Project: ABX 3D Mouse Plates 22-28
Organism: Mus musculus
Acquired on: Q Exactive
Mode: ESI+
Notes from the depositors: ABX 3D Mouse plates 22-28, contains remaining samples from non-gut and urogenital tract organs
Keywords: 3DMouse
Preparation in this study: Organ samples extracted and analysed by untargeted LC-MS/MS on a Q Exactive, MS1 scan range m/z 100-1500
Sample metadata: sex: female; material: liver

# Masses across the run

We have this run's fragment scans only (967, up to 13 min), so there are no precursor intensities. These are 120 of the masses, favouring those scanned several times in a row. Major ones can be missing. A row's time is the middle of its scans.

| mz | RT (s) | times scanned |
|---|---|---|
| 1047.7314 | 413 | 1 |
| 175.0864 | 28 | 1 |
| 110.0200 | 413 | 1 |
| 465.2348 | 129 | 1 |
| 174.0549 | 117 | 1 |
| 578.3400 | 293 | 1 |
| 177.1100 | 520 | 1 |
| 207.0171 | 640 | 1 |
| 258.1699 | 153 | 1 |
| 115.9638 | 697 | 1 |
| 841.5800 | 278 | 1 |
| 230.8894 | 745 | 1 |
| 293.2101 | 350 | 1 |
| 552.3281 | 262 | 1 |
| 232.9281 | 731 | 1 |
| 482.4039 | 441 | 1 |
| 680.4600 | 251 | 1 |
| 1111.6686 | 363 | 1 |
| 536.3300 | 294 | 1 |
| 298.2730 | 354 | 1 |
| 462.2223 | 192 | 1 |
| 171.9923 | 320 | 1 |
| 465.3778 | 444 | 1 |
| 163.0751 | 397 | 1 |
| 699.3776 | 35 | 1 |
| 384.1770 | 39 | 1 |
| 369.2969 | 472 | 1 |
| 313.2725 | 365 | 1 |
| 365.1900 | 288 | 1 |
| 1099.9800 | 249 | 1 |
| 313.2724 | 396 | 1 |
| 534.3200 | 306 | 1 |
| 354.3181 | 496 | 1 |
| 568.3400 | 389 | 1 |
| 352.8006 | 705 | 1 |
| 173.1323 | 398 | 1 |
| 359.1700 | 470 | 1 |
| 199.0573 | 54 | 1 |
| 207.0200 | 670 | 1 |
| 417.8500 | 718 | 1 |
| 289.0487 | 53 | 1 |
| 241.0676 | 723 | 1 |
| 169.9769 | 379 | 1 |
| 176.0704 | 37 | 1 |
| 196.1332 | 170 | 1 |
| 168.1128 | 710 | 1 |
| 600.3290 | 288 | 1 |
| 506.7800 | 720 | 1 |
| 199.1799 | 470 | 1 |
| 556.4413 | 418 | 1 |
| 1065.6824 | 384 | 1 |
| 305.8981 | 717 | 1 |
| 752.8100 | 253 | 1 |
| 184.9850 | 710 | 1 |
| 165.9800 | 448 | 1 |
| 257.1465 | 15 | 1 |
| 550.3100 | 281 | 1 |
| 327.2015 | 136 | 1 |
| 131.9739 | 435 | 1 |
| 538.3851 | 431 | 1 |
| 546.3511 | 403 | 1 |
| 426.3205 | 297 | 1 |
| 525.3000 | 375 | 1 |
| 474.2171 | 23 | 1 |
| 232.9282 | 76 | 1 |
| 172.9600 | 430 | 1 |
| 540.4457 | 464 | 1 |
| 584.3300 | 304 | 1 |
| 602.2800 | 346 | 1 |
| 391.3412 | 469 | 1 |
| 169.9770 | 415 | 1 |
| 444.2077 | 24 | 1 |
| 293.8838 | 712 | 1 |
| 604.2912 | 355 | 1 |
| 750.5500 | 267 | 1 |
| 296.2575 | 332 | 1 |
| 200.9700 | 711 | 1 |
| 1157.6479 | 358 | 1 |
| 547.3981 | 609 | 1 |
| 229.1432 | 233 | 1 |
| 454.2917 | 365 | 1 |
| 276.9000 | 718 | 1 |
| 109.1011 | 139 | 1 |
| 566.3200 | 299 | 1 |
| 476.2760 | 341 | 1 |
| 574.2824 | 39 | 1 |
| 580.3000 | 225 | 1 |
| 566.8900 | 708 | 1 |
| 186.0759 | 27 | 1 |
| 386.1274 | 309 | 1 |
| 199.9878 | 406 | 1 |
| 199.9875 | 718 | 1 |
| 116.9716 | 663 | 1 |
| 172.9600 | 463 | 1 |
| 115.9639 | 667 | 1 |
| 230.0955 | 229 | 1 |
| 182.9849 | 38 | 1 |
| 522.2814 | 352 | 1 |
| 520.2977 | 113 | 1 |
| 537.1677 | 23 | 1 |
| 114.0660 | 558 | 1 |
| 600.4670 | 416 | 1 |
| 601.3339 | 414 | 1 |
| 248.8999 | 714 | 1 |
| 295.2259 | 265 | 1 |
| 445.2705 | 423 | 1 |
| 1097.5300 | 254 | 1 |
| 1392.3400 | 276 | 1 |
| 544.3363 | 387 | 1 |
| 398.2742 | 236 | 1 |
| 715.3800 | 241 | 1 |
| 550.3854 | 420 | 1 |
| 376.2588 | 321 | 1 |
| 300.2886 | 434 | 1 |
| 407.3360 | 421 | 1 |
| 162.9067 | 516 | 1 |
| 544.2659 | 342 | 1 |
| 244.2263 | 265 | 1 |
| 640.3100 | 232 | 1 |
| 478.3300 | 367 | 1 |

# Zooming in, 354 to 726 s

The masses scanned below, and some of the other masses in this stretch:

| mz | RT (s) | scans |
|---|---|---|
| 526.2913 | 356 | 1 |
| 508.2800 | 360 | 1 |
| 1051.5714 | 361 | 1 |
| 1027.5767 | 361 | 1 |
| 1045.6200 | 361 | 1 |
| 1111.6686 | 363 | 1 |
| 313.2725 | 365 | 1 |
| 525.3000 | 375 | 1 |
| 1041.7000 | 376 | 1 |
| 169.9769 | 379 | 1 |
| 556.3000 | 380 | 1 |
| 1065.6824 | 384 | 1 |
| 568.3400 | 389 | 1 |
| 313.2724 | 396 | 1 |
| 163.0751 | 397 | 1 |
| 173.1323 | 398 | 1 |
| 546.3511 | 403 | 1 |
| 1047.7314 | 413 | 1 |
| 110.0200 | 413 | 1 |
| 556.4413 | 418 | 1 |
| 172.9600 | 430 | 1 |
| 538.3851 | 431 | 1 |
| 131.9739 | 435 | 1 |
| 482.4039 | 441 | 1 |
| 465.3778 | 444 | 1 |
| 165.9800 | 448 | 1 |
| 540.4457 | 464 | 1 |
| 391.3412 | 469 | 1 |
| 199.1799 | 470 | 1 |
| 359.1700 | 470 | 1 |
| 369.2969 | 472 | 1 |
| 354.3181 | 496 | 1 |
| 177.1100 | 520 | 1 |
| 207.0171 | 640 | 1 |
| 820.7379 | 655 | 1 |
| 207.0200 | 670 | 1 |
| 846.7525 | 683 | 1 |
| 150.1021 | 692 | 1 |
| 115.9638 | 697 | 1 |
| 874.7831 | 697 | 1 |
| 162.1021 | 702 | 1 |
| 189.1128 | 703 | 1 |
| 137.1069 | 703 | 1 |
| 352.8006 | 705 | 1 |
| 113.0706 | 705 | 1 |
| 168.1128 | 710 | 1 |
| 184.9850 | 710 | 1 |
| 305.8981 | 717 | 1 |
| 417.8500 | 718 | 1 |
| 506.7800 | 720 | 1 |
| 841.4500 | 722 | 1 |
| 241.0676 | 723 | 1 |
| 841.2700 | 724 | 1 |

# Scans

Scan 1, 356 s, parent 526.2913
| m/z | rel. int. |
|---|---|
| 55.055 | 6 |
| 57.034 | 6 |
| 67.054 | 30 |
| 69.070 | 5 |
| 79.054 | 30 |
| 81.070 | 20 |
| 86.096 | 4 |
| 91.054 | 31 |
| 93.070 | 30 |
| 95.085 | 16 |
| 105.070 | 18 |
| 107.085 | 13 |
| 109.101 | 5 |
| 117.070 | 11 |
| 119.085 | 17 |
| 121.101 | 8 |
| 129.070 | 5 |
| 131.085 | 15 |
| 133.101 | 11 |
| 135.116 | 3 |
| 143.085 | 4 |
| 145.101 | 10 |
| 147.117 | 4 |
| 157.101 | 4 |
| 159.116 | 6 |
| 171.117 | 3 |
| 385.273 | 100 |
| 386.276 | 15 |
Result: lysophosphatidylethanolamine; LPE 22:6; C27H44NO7P; [M+H]+.
Peaks:
- 55.055 C4H7+
- 57.034 C3H5O+
- 67.054 C5H7+
- 69.070 C5H9+
- 79.054 C6H7+
- 81.070 C6H9+
- 91.054 C7H7+
- 93.070 C7H9+
- 95.085 C7H11+
- 105.070 C8H9+
- 107.085 C8H11+
- 109.101 C8H13+
- 117.070 C9H9+
- 119.085 C9H11+
- 121.101 C9H13+
- 129.070 C10H9+
- 131.085 C10H11+
- 133.101 C10H13+
- 143.085 C11H11+
- 145.101 C11H13+
- 147.117 C11H15+
- 159.116 C12H15+
- 385.273 C25H37O3+ (loss of C2H8NO4P)

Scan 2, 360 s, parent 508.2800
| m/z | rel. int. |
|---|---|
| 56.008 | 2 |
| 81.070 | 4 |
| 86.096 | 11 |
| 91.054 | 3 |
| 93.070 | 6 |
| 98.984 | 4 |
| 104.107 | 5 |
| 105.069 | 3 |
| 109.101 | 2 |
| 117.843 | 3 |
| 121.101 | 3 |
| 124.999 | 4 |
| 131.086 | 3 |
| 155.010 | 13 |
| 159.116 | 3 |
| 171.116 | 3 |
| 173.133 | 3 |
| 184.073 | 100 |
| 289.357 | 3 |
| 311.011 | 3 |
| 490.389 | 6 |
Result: Tentative formulas, best first: C27H43NO6P+, score 0.15. Small ions: 104.107 C5H14NO+, 93.070 C7H9+, 86.096 C5H12N+.

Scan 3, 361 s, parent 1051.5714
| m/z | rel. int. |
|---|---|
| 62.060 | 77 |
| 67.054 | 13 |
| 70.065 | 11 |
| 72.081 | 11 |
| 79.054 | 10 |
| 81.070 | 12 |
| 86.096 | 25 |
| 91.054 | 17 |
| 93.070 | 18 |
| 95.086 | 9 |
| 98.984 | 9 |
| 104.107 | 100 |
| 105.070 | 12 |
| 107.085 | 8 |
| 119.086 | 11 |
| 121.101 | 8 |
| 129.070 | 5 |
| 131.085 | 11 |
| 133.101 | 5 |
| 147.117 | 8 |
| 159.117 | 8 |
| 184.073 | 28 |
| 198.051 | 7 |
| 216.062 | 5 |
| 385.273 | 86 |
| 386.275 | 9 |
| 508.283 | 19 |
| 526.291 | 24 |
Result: Elutes with scan 1, and the two masses fit one molecule, C27H44NO7P, as [M+H]+ there and [2M+H]+ here. A weak lead: LPE 22:6, C27H44NO7P, [2M+H]+. This ion alone may not settle the call. (p = 0.63).
Peaks:
- 62.060 C2H8NO+
- 67.054 C5H7+
- 70.065 C4H8N+
- 72.081 C4H10N+
- 79.054 C6H7+
- 81.070 C6H9+
- 86.096 C5H12N+
- 91.054 C7H7+
- 93.070 C7H9+
- 95.086 C7H11+
- 98.984 H4O4P+
- 104.107 C5H14NO+
- 105.070 C8H9+
- 107.085 C8H11+
- 119.086 C9H11+
- 121.101 C9H13+
- 131.085 C10H11+
- 133.101 C10H13+
- 147.117 C11H15+
- 159.117 C12H15+
- 184.073 C5H15NO4P+
- 216.062 C5H15NO6P+

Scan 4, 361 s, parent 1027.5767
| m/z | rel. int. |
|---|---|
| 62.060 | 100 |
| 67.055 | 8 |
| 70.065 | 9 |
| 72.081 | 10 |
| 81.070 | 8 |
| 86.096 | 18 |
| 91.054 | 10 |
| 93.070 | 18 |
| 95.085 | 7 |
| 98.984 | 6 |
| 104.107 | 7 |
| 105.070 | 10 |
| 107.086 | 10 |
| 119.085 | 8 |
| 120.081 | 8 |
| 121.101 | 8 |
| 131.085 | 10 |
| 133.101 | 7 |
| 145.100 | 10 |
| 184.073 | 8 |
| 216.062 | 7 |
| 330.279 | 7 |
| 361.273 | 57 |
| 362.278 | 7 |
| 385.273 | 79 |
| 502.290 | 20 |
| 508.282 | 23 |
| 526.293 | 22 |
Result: Small ions: 145.100 C11H13+, 133.101 C10H13+, 131.085 C10H11+, 121.101 C9H13+, 120.081 C8H10N+, 119.085 C9H11+, 107.086 C8H11+, 105.070 C8H9+, 104.107 C5H14NO+, 95.085 C7H11+, 93.070 C7H9+, 91.054 C7H7+, 86.096 C5H12N+, 81.070 C6H9+, 72.081 C4H10N+, 70.065 C4H8N+, 67.055 C5H7+, 62.060 C2H8NO+.

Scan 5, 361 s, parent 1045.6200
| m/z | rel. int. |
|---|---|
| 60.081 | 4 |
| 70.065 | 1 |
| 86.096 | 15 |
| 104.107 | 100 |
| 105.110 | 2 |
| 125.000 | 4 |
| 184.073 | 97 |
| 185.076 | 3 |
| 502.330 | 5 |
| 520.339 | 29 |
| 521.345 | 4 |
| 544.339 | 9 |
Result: Small ions: 104.107 C5H14NO+, 86.096 C5H12N+. Commonly read as 104.107 (choline), though other structures fit.

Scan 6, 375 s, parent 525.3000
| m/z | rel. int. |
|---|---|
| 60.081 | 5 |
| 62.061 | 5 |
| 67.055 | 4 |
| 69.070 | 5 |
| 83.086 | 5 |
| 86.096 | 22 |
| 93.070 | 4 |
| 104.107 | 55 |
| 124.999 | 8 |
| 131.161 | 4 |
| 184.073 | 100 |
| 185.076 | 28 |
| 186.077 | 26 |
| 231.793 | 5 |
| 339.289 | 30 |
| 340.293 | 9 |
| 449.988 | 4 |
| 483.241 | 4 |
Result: Probably LPS 18:1, C24H46NO9P, as [M+H]+. The selected precursor is its M+1 isotope peak. (p = 0.82)

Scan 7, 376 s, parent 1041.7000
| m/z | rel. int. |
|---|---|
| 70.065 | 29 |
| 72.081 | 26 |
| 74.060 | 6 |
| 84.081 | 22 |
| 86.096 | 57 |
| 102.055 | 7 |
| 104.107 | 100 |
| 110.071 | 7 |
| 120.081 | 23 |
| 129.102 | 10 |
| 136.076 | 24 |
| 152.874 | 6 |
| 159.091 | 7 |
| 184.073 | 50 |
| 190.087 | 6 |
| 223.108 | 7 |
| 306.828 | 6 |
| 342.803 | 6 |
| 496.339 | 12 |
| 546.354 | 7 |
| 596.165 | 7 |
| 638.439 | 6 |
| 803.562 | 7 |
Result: Small ions: 159.091 C10H11N2+, 136.076 C8H10NO+, 129.102 C6H13N2O+, 120.081 C8H10N+, 110.071 C5H8N3+, 104.107 C5H14NO+, 102.055 C4H8NO2+, 86.096 C5H12N+, 84.081 C5H10N+, 74.060 C3H8NO+, 72.081 C4H10N+, 70.065 C4H8N+. Commonly read as 136.076 (tyrosine immonium), 120.081 (phenylalanine immonium), 104.107 (choline), though other structures fit.

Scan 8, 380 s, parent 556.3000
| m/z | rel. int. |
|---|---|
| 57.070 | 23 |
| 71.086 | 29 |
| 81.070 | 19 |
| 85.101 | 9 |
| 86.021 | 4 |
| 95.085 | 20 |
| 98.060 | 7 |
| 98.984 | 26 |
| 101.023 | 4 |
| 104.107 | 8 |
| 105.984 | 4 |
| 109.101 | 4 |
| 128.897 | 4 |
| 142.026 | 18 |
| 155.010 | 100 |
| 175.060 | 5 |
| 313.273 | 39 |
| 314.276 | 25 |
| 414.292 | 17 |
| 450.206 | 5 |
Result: Small ions: 104.107 C5H14NO+, 95.085 C7H11+, 85.101 C6H13+, 81.070 C6H9+, 71.086 C5H11+, 57.070 C4H9+.

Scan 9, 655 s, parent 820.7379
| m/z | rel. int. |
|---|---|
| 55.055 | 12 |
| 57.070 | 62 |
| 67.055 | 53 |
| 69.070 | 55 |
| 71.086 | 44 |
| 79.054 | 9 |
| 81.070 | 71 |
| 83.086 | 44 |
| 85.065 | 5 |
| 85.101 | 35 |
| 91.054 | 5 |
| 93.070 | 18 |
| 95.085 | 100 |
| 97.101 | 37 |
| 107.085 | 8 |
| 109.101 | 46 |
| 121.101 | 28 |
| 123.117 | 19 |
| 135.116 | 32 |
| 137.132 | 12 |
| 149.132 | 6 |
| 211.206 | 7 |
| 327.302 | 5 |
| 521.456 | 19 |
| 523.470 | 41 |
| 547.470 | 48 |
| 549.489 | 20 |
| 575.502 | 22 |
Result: Lipid: TG 48:2 (C51H94O6, [M+NH4]+). Only the total of carbons and double bonds is known.
Peaks:
- 55.055 C4H7+
- 57.070 C4H9+
- 67.055 C5H7+
- 69.070 C5H9+
- 71.086 C5H11+
- 79.054 C6H7+
- 81.070 C6H9+
- 83.086 C6H11+
- 85.065 C5H9O+
- 85.101 C6H13+
- 91.054 C7H7+
- 93.070 C7H9+
- 95.085 C7H11+
- 97.101 C7H13+
- 107.085 C8H11+
- 109.101 C8H13+
- 121.101 C9H13+
- 123.117 C9H15+
- 135.116 C10H15+
- 137.132 C10H17+
- 149.132 C11H17+
- 211.206 C14H27O+
- 521.456 C33H61O4+
- 523.470 C33H63O4+
- 547.470 C35H63O4+
- 549.489 C35H65O4+
- 575.502 C37H67O4+

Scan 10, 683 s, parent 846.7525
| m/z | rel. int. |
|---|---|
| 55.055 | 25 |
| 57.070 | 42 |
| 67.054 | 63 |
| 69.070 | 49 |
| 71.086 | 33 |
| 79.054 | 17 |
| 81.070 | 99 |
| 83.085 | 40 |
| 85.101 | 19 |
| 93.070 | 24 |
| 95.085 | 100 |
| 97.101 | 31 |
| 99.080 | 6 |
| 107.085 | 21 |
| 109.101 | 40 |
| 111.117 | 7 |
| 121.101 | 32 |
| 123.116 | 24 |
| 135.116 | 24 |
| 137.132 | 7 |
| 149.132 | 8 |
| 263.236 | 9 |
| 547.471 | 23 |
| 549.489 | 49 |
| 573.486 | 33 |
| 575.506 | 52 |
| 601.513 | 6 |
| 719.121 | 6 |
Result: Lipid: TG 50:3 (C53H96O6, [M+NH4]+).
Peaks:
- 55.055 C4H7+
- 57.070 C4H9+
- 67.054 C5H7+
- 69.070 C5H9+
- 71.086 C5H11+
- 79.054 C6H7+
- 81.070 C6H9+
- 83.085 C6H11+
- 85.101 C6H13+
- 93.070 C7H9+
- 95.085 C7H11+
- 97.101 C7H13+
- 99.080 C6H11O+
- 107.085 C8H11+
- 109.101 C8H13+
- 111.117 C8H15+
- 121.101 C9H13+
- 123.116 C9H15+
- 135.116 C10H15+
- 137.132 C10H17+
- 149.132 C11H17+
- 263.236 C18H31O+
- 547.471 C35H63O4+
- 549.489 C35H65O4+
- 573.486 C37H65O4+

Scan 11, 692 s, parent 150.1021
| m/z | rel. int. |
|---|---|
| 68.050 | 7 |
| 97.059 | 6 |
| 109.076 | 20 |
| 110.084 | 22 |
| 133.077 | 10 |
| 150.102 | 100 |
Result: Ion formula C8H12N3+; adduct and structure open. (p = 1.00).
Peaks:
- 68.050 C4H6N+ (loss of C4H6N2)
- 109.076 C6H9N2+ (loss of C2H3N)
- 133.077 C8H9N2+ (loss of NH3)
- 150.102 precursor

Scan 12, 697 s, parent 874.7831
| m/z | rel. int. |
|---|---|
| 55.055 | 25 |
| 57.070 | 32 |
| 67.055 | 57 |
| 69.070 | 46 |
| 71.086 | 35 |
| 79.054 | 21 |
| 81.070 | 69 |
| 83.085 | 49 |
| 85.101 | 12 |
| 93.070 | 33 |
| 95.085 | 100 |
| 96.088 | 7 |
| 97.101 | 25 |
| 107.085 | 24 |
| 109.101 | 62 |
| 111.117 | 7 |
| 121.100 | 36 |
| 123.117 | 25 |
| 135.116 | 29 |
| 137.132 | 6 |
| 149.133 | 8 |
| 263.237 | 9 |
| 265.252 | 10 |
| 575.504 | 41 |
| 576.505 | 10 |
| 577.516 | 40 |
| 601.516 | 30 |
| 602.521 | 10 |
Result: [M+NH4]+ of TG 52:3, C55H100O6 (rule-based lipid annotation).
Peaks:
- 55.055 C4H7+
- 57.070 C4H9+
- 67.055 C5H7+
- 69.070 C5H9+
- 71.086 C5H11+
- 79.054 C6H7+
- 81.070 C6H9+
- 83.085 C6H11+
- 85.101 C6H13+
- 93.070 C7H9+
- 95.085 C7H11+
- 97.101 C7H13+
- 107.085 C8H11+
- 109.101 C8H13+
- 111.117 C8H15+
- 121.100 C9H13+
- 123.117 C9H15+
- 135.116 C10H15+
- 137.132 C10H17+
- 149.133 C11H17+
- 263.237 C18H31O+
- 265.252 C18H33O+
- 575.504 C37H67O4+
- 577.516 C37H69O4+
- 601.516 C39H69O4+

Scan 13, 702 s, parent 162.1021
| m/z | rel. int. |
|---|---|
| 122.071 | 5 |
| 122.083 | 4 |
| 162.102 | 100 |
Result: Ion formula C9H12N3+; adduct and structure open. (p = 0.99).
Peaks:
- 122.071 C6H8N3+ (loss of C3H4)
- 122.083 C7H10N2+•
- 162.102 precursor

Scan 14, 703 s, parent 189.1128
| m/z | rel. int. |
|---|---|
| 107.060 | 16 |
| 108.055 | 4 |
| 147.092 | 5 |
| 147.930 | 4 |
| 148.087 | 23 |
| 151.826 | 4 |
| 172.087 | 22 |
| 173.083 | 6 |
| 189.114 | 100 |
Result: Ion formula C10H13N4+; adduct and structure open. (p = 1.00).
Peaks:
- 107.060 C6H7N2+ (loss of C4H6N2)
- 108.055 C5H6N3+ (loss of C5H7N)
- 147.092 C9H11N2+ (loss of CH2N2)
- 148.087 C8H10N3+ (loss of C2H3N)
- 172.087 C10H10N3+ (loss of NH3)
- 189.114 precursor

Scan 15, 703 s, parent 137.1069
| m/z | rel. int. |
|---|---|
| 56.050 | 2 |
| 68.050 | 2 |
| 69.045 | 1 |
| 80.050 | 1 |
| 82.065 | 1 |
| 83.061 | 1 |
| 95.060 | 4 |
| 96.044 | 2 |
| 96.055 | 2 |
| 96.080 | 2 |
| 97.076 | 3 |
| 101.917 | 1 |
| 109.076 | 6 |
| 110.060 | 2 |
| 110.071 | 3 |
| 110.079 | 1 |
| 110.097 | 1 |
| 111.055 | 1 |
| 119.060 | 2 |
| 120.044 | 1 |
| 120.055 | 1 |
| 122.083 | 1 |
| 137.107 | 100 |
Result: Ion formula C8H13N2+; adduct and structure open. (p = 1.00).
Peaks:
- 56.050 C3H6N+ (loss of C5H7N)
- 68.050 C4H6N+ (loss of C4H7N)
- 69.045 C3H5N2+ (loss of C5H8)
- 80.050 C5H6N+ (loss of C3H7N)
- 82.065 C5H8N+ (loss of C3H5N)
- 83.061 C4H7N2+ (loss of C4H6)
- 95.060 C5H7N2+ (loss of C3H6)
- 96.080 C6H10N+ (loss of C2H3N)
- 97.076 C5H9N2+ (loss of C3H4)
- 109.076 C6H9N2+ (loss of C2H4)
- 110.097 C7H12N+ (loss of HCN)
- 122.083 C7H10N2+•
- 137.107 precursor

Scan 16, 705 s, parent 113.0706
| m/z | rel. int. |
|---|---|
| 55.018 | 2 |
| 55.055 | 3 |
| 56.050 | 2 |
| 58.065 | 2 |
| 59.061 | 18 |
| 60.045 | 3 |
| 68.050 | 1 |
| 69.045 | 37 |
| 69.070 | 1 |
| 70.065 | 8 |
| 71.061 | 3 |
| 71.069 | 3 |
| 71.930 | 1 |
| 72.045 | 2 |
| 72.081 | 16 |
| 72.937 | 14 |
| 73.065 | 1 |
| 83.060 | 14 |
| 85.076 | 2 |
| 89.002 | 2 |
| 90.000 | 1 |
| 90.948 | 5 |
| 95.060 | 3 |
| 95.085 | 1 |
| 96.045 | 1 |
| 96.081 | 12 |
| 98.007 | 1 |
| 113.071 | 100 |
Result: Likely formula C5H8N2O ([M+H]+, ion C5H9N2O+). (p = 0.90).
Candidates for C5H8N2O [M+H]+, with the chance of each:
- OCCn1ccnc1 0.18
- none of these 0.82
Peaks:
- 55.018 C3H3O+ (loss of C2H6N2)
- 55.055 C4H7+ (loss of CH2N2O)
- 56.050 C3H6N+ (loss of C2H3NO)
- 58.065 C3H8N+ (loss of C2HNO)
- 59.061 C2H7N2+ (loss of C3H2O)
- 60.045 C2H6NO+ (loss of C3H3N)
- 69.045 C3H5N2+ (loss of C2H4O)
- 70.065 C4H8N+ (loss of HNCO)
- 71.061 C3H7N2+ (loss of C2H2O)
- 72.045 C3H6NO+ (loss of C2H3N)
- 83.060 C4H7N2+ (loss of CH2O)
- 85.076 C4H9N2+ (loss of CO)
- 95.060 C5H7N2+ (loss of H2O)
- 113.071 precursor

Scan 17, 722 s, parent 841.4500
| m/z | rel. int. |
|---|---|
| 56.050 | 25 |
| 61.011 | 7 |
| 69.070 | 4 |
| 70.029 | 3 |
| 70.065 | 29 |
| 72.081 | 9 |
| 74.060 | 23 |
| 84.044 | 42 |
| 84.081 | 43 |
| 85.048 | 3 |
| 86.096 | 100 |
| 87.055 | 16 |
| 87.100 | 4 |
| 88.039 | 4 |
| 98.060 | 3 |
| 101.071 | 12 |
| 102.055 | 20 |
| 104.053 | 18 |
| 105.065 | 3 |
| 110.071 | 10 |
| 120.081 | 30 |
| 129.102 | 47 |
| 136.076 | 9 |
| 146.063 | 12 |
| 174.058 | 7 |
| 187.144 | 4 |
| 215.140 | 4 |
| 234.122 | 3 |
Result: Small ions: 136.076 C8H10NO+, 129.102 C6H13N2O+, 120.081 C8H10N+, 110.071 C5H8N3+, 102.055 C4H8NO2+, 101.071 C4H9N2O+, 87.055 C3H7N2O+, 86.096 C5H12N+, 84.081 C5H10N+, 84.044 C4H6NO+, 74.060 C3H8NO+, 72.081 C4H10N+, 70.065 C4H8N+, 56.050 C3H6N+. Commonly read as 120.081 (phenylalanine immonium), 86.096 (leucine or isoleucine immonium), 84.081 (lysine or pipecolate immonium), though other structures fit.

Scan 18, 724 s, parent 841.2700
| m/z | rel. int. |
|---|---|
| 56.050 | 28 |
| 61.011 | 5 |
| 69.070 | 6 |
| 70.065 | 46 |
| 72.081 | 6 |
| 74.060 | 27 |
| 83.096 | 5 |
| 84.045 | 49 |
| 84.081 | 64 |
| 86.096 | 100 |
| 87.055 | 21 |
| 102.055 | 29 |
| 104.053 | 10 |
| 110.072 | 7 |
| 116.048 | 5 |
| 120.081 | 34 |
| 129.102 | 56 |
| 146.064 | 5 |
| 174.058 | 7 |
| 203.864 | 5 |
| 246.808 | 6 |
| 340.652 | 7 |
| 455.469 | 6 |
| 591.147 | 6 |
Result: Small ions: 129.102 C6H13N2O+, 120.081 C8H10N+, 102.055 C4H8NO2+, 87.055 C3H7N2O+, 86.096 C5H12N+, 84.081 C5H10N+, 84.045 C4H6NO+, 74.060 C3H8NO+, 72.081 C4H10N+, 70.065 C4H8N+, 69.070 C5H9+, 56.050 C3H6N+. Commonly read as 120.081 (phenylalanine immonium), 86.096 (leucine or isoleucine immonium), 84.081 (lysine or pipecolate immonium), though other structures fit.

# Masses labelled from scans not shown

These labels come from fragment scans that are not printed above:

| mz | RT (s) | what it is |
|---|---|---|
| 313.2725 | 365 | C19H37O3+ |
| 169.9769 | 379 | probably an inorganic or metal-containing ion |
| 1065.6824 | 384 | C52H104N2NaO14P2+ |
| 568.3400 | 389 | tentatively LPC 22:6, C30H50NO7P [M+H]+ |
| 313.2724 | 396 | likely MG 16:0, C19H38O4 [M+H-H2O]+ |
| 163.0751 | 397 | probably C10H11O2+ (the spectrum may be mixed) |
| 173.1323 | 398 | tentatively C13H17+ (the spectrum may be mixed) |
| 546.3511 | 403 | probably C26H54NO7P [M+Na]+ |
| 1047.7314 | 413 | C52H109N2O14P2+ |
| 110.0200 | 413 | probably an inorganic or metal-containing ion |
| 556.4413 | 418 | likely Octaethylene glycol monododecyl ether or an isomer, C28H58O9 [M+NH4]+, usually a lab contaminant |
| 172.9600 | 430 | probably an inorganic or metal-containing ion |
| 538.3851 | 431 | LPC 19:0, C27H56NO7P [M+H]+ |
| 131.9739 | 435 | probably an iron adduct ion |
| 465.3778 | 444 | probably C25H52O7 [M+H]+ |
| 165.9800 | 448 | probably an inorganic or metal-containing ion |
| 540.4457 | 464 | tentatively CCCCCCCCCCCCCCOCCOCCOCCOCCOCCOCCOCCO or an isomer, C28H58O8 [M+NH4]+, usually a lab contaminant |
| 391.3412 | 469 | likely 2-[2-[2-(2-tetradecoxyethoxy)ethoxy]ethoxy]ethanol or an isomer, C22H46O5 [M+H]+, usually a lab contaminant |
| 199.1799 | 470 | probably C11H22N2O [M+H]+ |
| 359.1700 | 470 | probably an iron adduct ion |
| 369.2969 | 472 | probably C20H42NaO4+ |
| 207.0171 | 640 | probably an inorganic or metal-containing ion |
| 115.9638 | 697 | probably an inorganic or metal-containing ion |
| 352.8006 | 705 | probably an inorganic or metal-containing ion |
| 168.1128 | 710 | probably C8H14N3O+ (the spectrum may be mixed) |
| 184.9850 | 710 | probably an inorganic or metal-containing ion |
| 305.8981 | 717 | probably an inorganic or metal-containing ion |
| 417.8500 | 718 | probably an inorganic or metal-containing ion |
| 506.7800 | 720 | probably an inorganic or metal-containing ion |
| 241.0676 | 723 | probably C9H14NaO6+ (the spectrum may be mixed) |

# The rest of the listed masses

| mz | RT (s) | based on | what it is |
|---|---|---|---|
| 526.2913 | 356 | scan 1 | LPE 22:6, C27H44NO7P [M+H]+ |
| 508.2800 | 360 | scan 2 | no label |
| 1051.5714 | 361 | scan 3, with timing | probably [2M+H]+ of the molecule that gives 526.2913 (LPE 22:6) |
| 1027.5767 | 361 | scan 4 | no label |
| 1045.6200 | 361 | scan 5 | no label |
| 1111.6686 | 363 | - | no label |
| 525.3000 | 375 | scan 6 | perhaps an isotope peak of C24H47NO9P+ |
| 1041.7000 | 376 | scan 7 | no label |
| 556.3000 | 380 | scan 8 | no label |
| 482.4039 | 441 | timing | probably [M+NH4]+ of the molecule that gives 465.3778 (C25H52O7) |
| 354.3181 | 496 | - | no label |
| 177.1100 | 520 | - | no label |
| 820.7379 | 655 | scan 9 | TG 48:2, C51H94O6 [M+NH4]+ |
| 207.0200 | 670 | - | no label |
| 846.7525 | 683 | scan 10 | TG 50:3, C53H96O6 [M+NH4]+ |
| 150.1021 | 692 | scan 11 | C8H12N3+ |
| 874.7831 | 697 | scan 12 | TG 52:3, C55H100O6 [M+NH4]+ |
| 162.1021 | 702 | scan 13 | C9H12N3+ |
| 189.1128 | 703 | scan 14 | C10H13N4+ |
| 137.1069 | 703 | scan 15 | C8H13N2+ |
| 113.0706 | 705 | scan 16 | probably C5H8N2O [M+H]+ |
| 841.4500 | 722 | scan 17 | no label |
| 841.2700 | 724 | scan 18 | no label |

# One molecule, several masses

- At 356 s, 2 masses probably come from one molecule, LPE 22:6 (C27H44NO7P): 526.2913 [M+H]+ and 1051.5714 [2M+H]+.
- At 444 s, 2 masses probably come from one molecule, C25H52O7: 465.3778 [M+H]+ and 482.4039 [M+NH4]+.